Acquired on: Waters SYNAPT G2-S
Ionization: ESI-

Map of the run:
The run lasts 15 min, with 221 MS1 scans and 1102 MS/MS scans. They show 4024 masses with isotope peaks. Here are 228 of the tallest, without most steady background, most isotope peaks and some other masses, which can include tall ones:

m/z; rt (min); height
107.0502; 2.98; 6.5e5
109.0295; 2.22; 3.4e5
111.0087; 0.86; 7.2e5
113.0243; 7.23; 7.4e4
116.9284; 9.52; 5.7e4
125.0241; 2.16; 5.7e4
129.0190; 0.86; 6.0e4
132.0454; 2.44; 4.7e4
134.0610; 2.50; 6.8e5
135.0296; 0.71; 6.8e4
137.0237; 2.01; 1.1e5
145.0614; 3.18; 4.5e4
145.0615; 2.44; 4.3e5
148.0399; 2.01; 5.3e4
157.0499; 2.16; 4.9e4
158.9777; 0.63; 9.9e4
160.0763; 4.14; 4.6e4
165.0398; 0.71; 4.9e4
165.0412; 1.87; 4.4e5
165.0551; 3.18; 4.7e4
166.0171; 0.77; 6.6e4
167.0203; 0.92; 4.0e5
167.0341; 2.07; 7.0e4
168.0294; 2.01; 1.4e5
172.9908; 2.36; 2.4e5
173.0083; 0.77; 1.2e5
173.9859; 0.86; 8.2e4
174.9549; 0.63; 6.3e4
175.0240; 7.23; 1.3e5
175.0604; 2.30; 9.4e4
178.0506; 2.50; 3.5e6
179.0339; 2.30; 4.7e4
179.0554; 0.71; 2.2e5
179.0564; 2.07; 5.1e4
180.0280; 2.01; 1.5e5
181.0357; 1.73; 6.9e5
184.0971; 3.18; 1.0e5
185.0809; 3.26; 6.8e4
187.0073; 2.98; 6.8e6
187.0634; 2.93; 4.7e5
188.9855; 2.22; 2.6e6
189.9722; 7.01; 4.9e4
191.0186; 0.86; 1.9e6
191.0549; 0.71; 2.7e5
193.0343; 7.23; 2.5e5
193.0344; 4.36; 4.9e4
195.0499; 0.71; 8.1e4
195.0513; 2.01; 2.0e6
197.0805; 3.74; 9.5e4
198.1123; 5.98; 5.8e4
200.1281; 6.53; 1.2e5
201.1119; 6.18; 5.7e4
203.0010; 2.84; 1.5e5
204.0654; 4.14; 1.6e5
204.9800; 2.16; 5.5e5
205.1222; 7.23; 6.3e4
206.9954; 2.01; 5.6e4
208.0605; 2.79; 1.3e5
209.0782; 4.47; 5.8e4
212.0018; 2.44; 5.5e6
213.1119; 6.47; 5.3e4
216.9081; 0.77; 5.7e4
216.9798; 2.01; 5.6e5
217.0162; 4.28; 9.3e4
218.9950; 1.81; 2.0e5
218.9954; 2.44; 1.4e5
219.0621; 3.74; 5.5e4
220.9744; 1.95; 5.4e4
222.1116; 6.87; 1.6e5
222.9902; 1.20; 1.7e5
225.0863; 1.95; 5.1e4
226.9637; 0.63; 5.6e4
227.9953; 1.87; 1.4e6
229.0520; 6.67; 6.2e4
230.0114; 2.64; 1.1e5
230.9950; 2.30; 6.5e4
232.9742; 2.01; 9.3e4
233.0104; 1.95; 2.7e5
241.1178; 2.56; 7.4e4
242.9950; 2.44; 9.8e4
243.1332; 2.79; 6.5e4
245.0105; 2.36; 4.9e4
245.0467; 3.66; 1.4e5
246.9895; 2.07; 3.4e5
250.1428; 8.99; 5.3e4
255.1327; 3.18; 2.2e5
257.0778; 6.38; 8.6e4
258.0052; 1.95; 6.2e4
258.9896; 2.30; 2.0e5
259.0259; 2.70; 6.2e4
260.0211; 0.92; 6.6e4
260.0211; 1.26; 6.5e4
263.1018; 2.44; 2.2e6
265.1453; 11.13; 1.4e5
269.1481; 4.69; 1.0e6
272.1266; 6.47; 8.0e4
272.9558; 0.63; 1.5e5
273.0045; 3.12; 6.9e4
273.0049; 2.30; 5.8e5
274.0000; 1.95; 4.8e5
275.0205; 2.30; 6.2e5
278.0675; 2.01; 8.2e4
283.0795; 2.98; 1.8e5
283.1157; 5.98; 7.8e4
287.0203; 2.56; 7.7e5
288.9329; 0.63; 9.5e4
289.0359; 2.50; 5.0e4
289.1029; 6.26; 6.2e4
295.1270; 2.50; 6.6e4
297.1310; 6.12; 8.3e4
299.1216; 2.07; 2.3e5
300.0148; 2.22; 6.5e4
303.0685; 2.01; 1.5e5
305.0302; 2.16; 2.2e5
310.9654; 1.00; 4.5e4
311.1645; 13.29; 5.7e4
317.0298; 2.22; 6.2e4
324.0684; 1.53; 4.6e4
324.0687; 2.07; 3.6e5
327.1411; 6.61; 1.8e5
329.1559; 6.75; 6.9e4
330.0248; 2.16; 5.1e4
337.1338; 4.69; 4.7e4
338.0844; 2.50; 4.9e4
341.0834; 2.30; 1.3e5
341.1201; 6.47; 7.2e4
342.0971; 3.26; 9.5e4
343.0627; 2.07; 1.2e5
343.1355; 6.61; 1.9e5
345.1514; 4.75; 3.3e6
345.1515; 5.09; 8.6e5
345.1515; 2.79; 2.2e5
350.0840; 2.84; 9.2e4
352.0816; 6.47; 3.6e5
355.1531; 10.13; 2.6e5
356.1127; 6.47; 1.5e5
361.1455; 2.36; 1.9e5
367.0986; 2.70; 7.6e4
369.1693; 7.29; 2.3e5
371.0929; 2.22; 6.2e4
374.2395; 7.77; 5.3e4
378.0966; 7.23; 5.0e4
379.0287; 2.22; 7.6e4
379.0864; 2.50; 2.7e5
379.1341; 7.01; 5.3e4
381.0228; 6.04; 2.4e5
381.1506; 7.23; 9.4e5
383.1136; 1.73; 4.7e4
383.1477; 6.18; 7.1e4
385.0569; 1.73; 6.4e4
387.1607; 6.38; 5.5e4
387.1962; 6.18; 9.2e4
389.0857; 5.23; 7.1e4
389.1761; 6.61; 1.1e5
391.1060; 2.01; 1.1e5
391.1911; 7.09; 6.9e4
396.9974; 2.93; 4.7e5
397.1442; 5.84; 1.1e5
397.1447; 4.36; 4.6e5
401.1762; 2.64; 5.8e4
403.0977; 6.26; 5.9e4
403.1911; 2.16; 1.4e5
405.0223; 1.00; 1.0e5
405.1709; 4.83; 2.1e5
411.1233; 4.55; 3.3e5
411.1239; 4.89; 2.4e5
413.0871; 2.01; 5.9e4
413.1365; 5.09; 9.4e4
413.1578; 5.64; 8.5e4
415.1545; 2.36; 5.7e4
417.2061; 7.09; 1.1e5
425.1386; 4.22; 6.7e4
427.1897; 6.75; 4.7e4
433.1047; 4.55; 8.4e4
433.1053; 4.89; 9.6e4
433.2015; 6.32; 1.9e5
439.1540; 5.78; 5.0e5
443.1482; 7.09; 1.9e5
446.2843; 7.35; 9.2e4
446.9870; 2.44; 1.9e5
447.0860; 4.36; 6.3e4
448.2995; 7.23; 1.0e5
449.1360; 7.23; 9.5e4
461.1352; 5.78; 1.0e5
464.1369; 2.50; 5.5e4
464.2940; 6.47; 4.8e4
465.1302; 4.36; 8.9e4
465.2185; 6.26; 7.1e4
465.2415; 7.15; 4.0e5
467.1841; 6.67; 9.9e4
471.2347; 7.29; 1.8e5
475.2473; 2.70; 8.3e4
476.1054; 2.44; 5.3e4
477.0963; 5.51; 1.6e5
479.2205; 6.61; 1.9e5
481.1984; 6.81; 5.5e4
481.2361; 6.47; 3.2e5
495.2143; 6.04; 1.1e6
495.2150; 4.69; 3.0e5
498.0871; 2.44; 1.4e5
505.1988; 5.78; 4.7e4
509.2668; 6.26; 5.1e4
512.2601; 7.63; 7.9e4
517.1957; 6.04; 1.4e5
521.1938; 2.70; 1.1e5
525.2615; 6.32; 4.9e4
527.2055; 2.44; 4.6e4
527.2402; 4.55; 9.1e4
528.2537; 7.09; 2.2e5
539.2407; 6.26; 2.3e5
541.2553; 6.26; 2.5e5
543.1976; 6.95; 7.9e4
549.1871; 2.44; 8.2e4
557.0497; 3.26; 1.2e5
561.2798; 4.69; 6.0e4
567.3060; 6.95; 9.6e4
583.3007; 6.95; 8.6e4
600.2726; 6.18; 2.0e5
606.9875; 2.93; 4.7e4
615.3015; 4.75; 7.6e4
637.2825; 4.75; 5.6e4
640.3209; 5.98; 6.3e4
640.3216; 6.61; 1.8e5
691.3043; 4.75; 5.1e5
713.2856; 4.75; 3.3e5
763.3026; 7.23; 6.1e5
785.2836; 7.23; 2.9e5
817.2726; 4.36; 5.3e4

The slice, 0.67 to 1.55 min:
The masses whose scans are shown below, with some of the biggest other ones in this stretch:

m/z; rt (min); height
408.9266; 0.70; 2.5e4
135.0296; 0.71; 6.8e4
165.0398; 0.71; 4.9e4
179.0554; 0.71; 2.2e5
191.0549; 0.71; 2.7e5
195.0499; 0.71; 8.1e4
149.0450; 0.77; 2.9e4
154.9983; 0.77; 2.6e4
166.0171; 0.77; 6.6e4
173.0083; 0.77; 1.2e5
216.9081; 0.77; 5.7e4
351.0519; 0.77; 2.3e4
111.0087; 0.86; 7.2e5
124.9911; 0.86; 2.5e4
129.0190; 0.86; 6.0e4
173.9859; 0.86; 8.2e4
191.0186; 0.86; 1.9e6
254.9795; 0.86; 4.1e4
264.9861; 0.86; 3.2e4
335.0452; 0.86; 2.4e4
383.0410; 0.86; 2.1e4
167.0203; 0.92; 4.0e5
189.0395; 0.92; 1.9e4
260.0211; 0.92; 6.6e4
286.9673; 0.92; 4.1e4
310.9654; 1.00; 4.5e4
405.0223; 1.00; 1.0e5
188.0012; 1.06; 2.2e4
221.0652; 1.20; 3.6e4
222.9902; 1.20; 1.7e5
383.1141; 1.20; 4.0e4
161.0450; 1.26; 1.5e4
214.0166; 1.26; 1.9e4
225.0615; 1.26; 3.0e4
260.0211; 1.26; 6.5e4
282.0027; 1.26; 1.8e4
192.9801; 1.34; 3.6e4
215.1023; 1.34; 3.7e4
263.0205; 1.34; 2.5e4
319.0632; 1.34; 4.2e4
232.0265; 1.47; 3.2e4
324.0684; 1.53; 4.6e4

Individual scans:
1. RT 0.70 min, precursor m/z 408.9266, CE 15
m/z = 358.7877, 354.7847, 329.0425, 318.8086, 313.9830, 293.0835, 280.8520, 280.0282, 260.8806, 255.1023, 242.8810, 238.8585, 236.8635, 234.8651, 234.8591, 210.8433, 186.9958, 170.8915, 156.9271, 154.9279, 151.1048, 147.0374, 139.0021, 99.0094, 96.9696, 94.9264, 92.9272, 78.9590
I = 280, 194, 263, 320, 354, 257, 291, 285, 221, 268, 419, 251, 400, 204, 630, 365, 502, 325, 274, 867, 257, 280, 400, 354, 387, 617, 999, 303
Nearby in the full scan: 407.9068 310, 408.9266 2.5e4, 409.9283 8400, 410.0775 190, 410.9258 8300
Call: No annotation.

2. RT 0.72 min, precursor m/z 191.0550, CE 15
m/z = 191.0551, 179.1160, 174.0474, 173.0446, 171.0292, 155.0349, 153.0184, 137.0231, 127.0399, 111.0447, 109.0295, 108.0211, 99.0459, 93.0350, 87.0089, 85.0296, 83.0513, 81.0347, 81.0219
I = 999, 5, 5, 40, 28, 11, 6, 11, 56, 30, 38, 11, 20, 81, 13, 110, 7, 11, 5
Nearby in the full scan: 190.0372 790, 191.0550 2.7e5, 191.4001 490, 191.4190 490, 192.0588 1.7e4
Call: C7H12O6, seen as [M-H]-. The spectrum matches Quinic acid, O=C(O)C1(O)CC(O)C(O)C(O)C1 (MSI level 2).
Annotated peaks: 81.0347: C5H5O-; 83.0513: C5H7O-; 85.0296: C4H5O2-; 87.0089: C3H3O3-; 93.0350: C6H5O-; 99.0459: C5H7O2-; 109.0295: C6H5O2-; 111.0447: C6H7O2-; 127.0399: C6H7O3-; 155.0349: C7H7O4-; 173.0446: C7H9O5-; 191.0551: precursor

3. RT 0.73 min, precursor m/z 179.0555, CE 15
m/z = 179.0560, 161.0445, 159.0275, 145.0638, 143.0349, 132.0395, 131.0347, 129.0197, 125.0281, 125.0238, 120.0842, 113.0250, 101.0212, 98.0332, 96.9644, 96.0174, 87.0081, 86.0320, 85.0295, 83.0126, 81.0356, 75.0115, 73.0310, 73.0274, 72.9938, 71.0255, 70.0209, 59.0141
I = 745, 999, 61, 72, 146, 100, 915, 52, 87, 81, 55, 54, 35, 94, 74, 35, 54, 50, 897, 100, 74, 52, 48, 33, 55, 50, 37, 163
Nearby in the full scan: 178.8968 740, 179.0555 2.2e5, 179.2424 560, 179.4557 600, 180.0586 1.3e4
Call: Likely formula C6H12O6 ([M-H]-, ion C6H11O6-). (p = 0.94).
Candidates for C6H12O6 [M-H]-, with the chance of each: 0.24 3-deoxy-arabino-hexonic acid, O=C(O)C(O)CC(O)C(O)CO; 0.12 6-(hydroxymethyl)oxane-3,3,4,5-tetrol, OCC1OCC(O)(O)C(O)C1O; 0.06 myo-Inositol, OC1C(O)C(O)C(O)C(O)C1O; 0.58 other
Annotated peaks: 59.0141: C2H3O2-; 72.9938: C2HO3-; 73.0310: C3H5O2-; 81.0356: C5H5O-; 83.0126: C4H3O2-; 85.0295: C4H5O2-; 87.0081: C3H3O3-; 113.0250: C5H5O3-; 125.0238: C6H5O3-; 129.0197: C5H5O4-; 131.0347: C5H7O4-; 143.0349: C6H7O4-; 161.0445: C6H9O5-; 179.0560: precursor

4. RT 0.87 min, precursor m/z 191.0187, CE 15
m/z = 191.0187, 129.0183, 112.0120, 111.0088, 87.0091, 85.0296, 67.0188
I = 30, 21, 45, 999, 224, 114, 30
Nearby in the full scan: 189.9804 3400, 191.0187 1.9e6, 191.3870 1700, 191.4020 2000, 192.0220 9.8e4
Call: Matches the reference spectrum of Citric acid. Formula C6H8O7, ion [M-H]-, structure O=C(O)CC(O)(CC(=O)O)C(=O)O. No standard was run, so an isomer is possible.
Annotated peaks: 85.0296: C4H5O2-; 87.0091: C3H3O3-; 111.0088: C5H3O3-; 129.0183: C5H5O4-; 191.0187: precursor

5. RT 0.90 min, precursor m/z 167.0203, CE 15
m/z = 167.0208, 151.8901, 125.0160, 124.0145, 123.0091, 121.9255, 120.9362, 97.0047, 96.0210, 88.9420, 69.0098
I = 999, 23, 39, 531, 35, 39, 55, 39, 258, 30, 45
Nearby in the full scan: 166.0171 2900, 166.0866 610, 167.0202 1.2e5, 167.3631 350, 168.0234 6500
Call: Uric acid, O=c1[nH]c(=O)c2[nH]c(O)nc2[nH]1; C5H4N4O3, [M-H]-. No standard was run. (p = 0.93).
Candidates for C5H4N4O3 [M-H]-, with the chance of each: 0.93 Uric acid, O=c1[nH]c(=O)c2[nH]c(O)nc2[nH]1; 0.07 other
Annotated peaks: 69.0098: C2HN2O-; 96.0210: C3H2N3O-; 97.0047: C3HN2O2-; 124.0145: C4H2N3O2-; 167.0208: precursor

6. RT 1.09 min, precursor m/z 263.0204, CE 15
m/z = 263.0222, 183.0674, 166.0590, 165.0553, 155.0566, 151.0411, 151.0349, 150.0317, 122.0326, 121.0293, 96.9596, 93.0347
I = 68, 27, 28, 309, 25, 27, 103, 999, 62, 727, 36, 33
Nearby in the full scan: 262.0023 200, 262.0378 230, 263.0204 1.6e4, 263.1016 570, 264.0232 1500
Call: Best ion formula, uncertain: C9H11O7S-. (p = 0.65).
Candidates for C9H12O7S [M-H]-, with the chance of each: 0.46 COc1cc(C(O)CO)ccc1OS(=O)(=O)O; 0.54 other
Annotated peaks: 121.0293: C7H5O2-; 165.0553: C9H9O3-; 263.0222: precursor

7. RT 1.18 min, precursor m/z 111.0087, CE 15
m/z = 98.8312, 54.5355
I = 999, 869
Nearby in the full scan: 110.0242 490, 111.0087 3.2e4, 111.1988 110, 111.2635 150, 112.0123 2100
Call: This mass peaks at the same time as that of scan 4, whose fragments include this mass, so it may be a piece broken off in the ion source. Going by this scan only: Best ion formula, uncertain: C5H3O3-. This scan alone may not settle the call. Some main peaks are unassigned, so the spectrum may be mixed.

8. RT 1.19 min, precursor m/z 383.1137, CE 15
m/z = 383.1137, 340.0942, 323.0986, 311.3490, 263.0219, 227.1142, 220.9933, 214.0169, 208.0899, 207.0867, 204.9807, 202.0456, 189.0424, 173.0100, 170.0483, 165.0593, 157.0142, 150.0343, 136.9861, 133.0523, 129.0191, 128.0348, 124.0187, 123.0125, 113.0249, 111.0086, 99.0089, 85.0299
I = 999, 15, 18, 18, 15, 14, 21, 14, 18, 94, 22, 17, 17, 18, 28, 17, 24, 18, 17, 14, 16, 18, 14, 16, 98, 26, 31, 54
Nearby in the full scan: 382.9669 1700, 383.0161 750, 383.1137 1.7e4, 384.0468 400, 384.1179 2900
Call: Best ion formula, uncertain: C21H19O7-.

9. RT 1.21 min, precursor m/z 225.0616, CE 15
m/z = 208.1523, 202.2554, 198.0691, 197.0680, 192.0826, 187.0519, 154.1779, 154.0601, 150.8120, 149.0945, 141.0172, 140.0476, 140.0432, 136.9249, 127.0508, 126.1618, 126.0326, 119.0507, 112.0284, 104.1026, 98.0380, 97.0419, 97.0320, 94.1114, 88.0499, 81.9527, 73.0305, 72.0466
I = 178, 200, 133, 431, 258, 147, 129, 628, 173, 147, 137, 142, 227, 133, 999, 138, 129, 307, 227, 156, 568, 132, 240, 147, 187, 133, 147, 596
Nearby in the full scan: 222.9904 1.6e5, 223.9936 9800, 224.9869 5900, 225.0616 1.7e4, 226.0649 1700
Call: Best ion formula, uncertain: C8H9N4O4-. This scan alone may not settle the call.

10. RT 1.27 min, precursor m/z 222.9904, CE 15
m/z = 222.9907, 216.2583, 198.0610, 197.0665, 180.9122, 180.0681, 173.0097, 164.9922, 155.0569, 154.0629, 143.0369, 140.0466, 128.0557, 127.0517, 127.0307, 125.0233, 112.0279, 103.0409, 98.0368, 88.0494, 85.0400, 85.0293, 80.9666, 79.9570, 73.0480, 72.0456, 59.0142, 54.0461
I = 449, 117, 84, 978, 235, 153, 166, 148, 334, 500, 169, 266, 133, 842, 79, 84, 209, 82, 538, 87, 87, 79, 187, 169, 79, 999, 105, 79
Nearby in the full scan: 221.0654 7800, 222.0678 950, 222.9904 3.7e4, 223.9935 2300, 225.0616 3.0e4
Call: Best ion formula, uncertain: C6H7O7S-. This scan alone may not settle the call. Some main peaks are unassigned, so the spectrum may be mixed.

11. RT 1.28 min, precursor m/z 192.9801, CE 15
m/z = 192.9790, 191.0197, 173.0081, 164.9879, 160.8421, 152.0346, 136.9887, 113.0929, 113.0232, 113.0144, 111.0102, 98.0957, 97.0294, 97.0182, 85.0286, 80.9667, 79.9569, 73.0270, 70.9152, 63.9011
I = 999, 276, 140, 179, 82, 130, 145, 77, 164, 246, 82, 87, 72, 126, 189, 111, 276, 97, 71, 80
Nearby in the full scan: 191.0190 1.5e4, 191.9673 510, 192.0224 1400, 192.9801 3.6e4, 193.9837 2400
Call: Composition C5H5O6S-; not identified further. This scan alone may not settle the call.

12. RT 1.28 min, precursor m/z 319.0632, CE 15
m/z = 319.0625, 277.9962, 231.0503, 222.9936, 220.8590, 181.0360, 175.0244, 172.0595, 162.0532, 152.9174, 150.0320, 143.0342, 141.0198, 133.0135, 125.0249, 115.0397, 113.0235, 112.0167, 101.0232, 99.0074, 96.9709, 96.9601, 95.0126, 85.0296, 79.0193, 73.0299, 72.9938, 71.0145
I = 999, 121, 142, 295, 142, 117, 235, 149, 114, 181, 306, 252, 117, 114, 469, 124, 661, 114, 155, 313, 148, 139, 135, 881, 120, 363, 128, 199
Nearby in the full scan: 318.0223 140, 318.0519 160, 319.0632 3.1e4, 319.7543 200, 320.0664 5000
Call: Unknown.

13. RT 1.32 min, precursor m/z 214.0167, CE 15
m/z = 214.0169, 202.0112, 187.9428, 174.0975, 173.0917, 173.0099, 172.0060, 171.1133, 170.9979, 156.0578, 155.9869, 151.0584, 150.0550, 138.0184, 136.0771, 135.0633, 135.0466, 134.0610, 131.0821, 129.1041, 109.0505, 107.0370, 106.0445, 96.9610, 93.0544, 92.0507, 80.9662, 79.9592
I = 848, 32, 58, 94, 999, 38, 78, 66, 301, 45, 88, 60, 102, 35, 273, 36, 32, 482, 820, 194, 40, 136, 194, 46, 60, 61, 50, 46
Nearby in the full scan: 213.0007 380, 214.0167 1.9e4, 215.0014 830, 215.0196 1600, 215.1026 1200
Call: Best ion formula, uncertain: C8H8NO4S-. This scan alone may not settle the call. Some main peaks are unassigned, so the spectrum may be mixed.

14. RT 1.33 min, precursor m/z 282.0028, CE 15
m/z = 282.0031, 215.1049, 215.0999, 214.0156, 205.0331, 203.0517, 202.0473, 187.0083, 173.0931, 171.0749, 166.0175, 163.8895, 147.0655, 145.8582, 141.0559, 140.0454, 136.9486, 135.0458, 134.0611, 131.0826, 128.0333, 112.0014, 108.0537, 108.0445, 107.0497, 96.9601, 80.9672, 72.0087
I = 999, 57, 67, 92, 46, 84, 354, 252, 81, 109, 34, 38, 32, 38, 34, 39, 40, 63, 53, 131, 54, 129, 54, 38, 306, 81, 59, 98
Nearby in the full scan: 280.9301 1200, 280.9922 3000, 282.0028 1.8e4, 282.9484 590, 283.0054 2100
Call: Appears at about the same time as scan 13, and the two masses fit one molecule, C8H9NO4S, as [M-H]- there and [M-H+HCOONa]- here. That would make the ion C9H9NNaO6S-.
Annotated peaks: 72.0087: C2H2NO2-; 96.9601: HO4S-; 107.0497: C7H7O-; 112.0014: C2H3NNaO3-; 134.0611: C8H8NO-; 135.0458: C8H7O2-; 141.0559: C7H9O3-; 187.0083: C7H7O4S-; 202.0473: C9H9NNaO3-; 282.0031: precursor

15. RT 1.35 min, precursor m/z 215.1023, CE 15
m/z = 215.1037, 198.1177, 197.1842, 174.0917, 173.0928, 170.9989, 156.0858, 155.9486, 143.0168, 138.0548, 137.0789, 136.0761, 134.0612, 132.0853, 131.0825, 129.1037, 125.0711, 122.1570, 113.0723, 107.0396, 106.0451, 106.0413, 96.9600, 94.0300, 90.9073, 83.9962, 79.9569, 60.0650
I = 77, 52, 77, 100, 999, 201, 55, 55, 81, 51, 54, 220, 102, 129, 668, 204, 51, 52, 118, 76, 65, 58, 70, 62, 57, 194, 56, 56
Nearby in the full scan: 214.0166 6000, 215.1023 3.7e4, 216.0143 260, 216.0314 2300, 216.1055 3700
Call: Tentatively 2,5-Bis(acetylamino)pentanoic acid, CC(=O)NCCCC(NC(C)=O)C(=O)O (C9H16N2O4, [M-H]-). (p = 0.58). Class: Carboxylic acids and derivatives.
Candidates for C9H16N2O4 [M-H]-, with the chance of each: 0.58 2,5-Bis(acetylamino)pentanoic acid, CC(=O)NCCCC(NC(C)=O)C(=O)O; 0.42 other
Annotated peaks: 94.0300: C5H4NO-; 113.0723: C5H9N2O-; 125.0711: C6H9N2O-; 129.1037: C6H13N2O-; 131.0825: C5H11N2O2-; 134.0612: C8H8NO-; 136.0761: C8H10NO-; 138.0548: C7H8NO2-; 173.0928: C7H13N2O3-; 215.1037: precursor

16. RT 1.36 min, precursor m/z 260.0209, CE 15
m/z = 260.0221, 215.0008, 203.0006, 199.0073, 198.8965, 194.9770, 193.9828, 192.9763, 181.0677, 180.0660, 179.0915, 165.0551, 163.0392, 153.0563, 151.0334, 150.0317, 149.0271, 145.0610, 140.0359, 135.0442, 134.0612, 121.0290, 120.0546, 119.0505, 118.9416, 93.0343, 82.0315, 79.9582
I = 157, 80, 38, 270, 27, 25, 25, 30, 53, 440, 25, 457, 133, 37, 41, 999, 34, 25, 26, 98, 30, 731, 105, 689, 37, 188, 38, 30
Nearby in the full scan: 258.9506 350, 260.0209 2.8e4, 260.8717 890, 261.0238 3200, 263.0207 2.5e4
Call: Elutes with scan 13, and together they fit one molecule, C8H9NO4S, as [M-H]- there and [M+HCOO]- here. So this ion is probably C9H10NO6S-.
Annotated peaks: 93.0343: C6H5O-; 119.0505: C8H7O-; 121.0290: C7H5O2-; 135.0442: C8H7O2-; 163.0392: C9H7O3-; 165.0551: C9H9O3-; 180.0660: C9H10NO3-; 199.0073: C8H7O4S-; 215.0008: C8H7O5S-; 260.0221: precursor

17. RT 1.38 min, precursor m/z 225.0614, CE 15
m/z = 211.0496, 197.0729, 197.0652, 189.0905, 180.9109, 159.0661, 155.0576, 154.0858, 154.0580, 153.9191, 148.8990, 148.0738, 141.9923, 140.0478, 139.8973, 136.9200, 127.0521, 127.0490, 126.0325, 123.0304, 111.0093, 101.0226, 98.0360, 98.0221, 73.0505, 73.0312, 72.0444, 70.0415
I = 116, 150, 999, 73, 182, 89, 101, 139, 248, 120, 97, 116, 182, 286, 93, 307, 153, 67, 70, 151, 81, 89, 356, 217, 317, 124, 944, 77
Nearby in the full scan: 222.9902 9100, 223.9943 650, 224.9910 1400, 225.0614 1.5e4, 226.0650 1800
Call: Best ion formula, uncertain: C8H9N4O4-. This scan alone may not settle the call.

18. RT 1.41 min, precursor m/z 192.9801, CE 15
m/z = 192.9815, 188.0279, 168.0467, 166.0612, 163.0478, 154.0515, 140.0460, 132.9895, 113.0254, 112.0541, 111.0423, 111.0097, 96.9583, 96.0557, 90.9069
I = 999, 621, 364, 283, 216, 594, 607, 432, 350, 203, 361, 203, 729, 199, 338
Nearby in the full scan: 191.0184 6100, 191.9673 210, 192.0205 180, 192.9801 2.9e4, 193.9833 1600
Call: Composition C5H5O6S-; not identified further. This scan alone may not settle the call. Some main peaks are unassigned, so the spectrum may be mixed.

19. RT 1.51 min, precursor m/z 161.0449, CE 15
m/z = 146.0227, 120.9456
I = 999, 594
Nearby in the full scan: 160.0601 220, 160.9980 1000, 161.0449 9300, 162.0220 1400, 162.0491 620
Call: Composition C6H9O5-; not identified further. This scan alone may not settle the call. (p = 0.95).
Candidates for C6H10O5 [M-H]-, with the chance of each: 0.24 2,2-dihydroxy-3-oxohexanoic acid, CCCC(=O)C(O)(O)C(=O)O; 0.07 6,6-dihydroxy-2-oxohexanoic acid, O=C(O)C(=O)CCCC(O)O; 0.06 4-(dihydroxymethyl)oxolane-3-carboxylic acid, O=C(O)C1COCC1C(O)O; 0.63 other

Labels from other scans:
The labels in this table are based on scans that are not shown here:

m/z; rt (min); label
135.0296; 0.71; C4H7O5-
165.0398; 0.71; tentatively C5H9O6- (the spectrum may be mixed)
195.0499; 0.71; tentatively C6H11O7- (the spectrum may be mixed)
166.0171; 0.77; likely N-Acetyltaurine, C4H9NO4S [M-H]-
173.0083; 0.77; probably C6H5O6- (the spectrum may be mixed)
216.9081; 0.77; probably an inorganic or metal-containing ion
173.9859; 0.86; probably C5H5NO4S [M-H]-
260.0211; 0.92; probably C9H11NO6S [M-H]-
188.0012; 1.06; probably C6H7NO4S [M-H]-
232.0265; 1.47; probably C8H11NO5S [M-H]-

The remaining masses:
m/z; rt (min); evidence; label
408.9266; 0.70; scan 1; no label
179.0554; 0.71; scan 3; probably C6H12O6 [M-H]-
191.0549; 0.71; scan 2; putatively Quinic acid, C7H12O6 [M-H]-
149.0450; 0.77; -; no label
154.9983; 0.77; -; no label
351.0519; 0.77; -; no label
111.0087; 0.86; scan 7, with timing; C5H3O3-, probably an in-source fragment of the molecule that gives 191.0186 (putatively Citric acid)
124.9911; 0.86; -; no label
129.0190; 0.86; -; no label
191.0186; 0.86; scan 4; putatively Citric acid, C6H8O7 [M-H]-
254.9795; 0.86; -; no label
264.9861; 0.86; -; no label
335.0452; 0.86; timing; probably [2M-H]- of the molecule that gives 167.0203 (Uric acid)
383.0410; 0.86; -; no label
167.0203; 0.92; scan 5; Uric acid, C5H4N4O3 [M-H]-
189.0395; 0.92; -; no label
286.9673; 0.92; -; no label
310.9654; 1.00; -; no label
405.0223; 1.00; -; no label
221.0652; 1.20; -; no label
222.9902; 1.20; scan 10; tentatively C6H7O7S- (the spectrum may be mixed)
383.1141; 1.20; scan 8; tentatively C21H19O7-
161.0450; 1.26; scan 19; probably C6H9O5-
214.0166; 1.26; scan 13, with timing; probably [M-H]- of the molecule that gives 260.0211 (C8H9NO4S)
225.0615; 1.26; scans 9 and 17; tentatively C8H9N4O4-
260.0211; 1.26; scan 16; C9H10NO6S-, which with 214.0166 and 282.0027 fits [M+HCOO]- of C8H9NO4S
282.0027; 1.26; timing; probably [M-H+HCOONa]- of the molecule that gives 260.0211 (C8H9NO4S)
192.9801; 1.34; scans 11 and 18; probably C5H5O6S-
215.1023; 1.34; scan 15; tentatively 2,5-Bis(acetylamino)pentanoic acid, C9H16N2O4 [M-H]-
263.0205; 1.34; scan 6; tentatively C9H11O7S-
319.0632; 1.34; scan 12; no label
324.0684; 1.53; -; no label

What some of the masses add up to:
- At 0.86 min, 2 masses probably come from one molecule, putatively Citric acid (C6H8O7): 191.0186 [M-H]- and 111.0087 fragment.
- At 0.92 min, 2 masses probably come from one molecule, Uric acid (C5H4N4O3): 167.0203 [M-H]- and 335.0452 [2M-H]-.
- At 1.26 min, 3 masses probably come from one molecule, C8H9NO4S: 260.0211 [M+HCOO]-, 214.0166 [M-H]- and 282.0027 [M-H+HCOONa]-.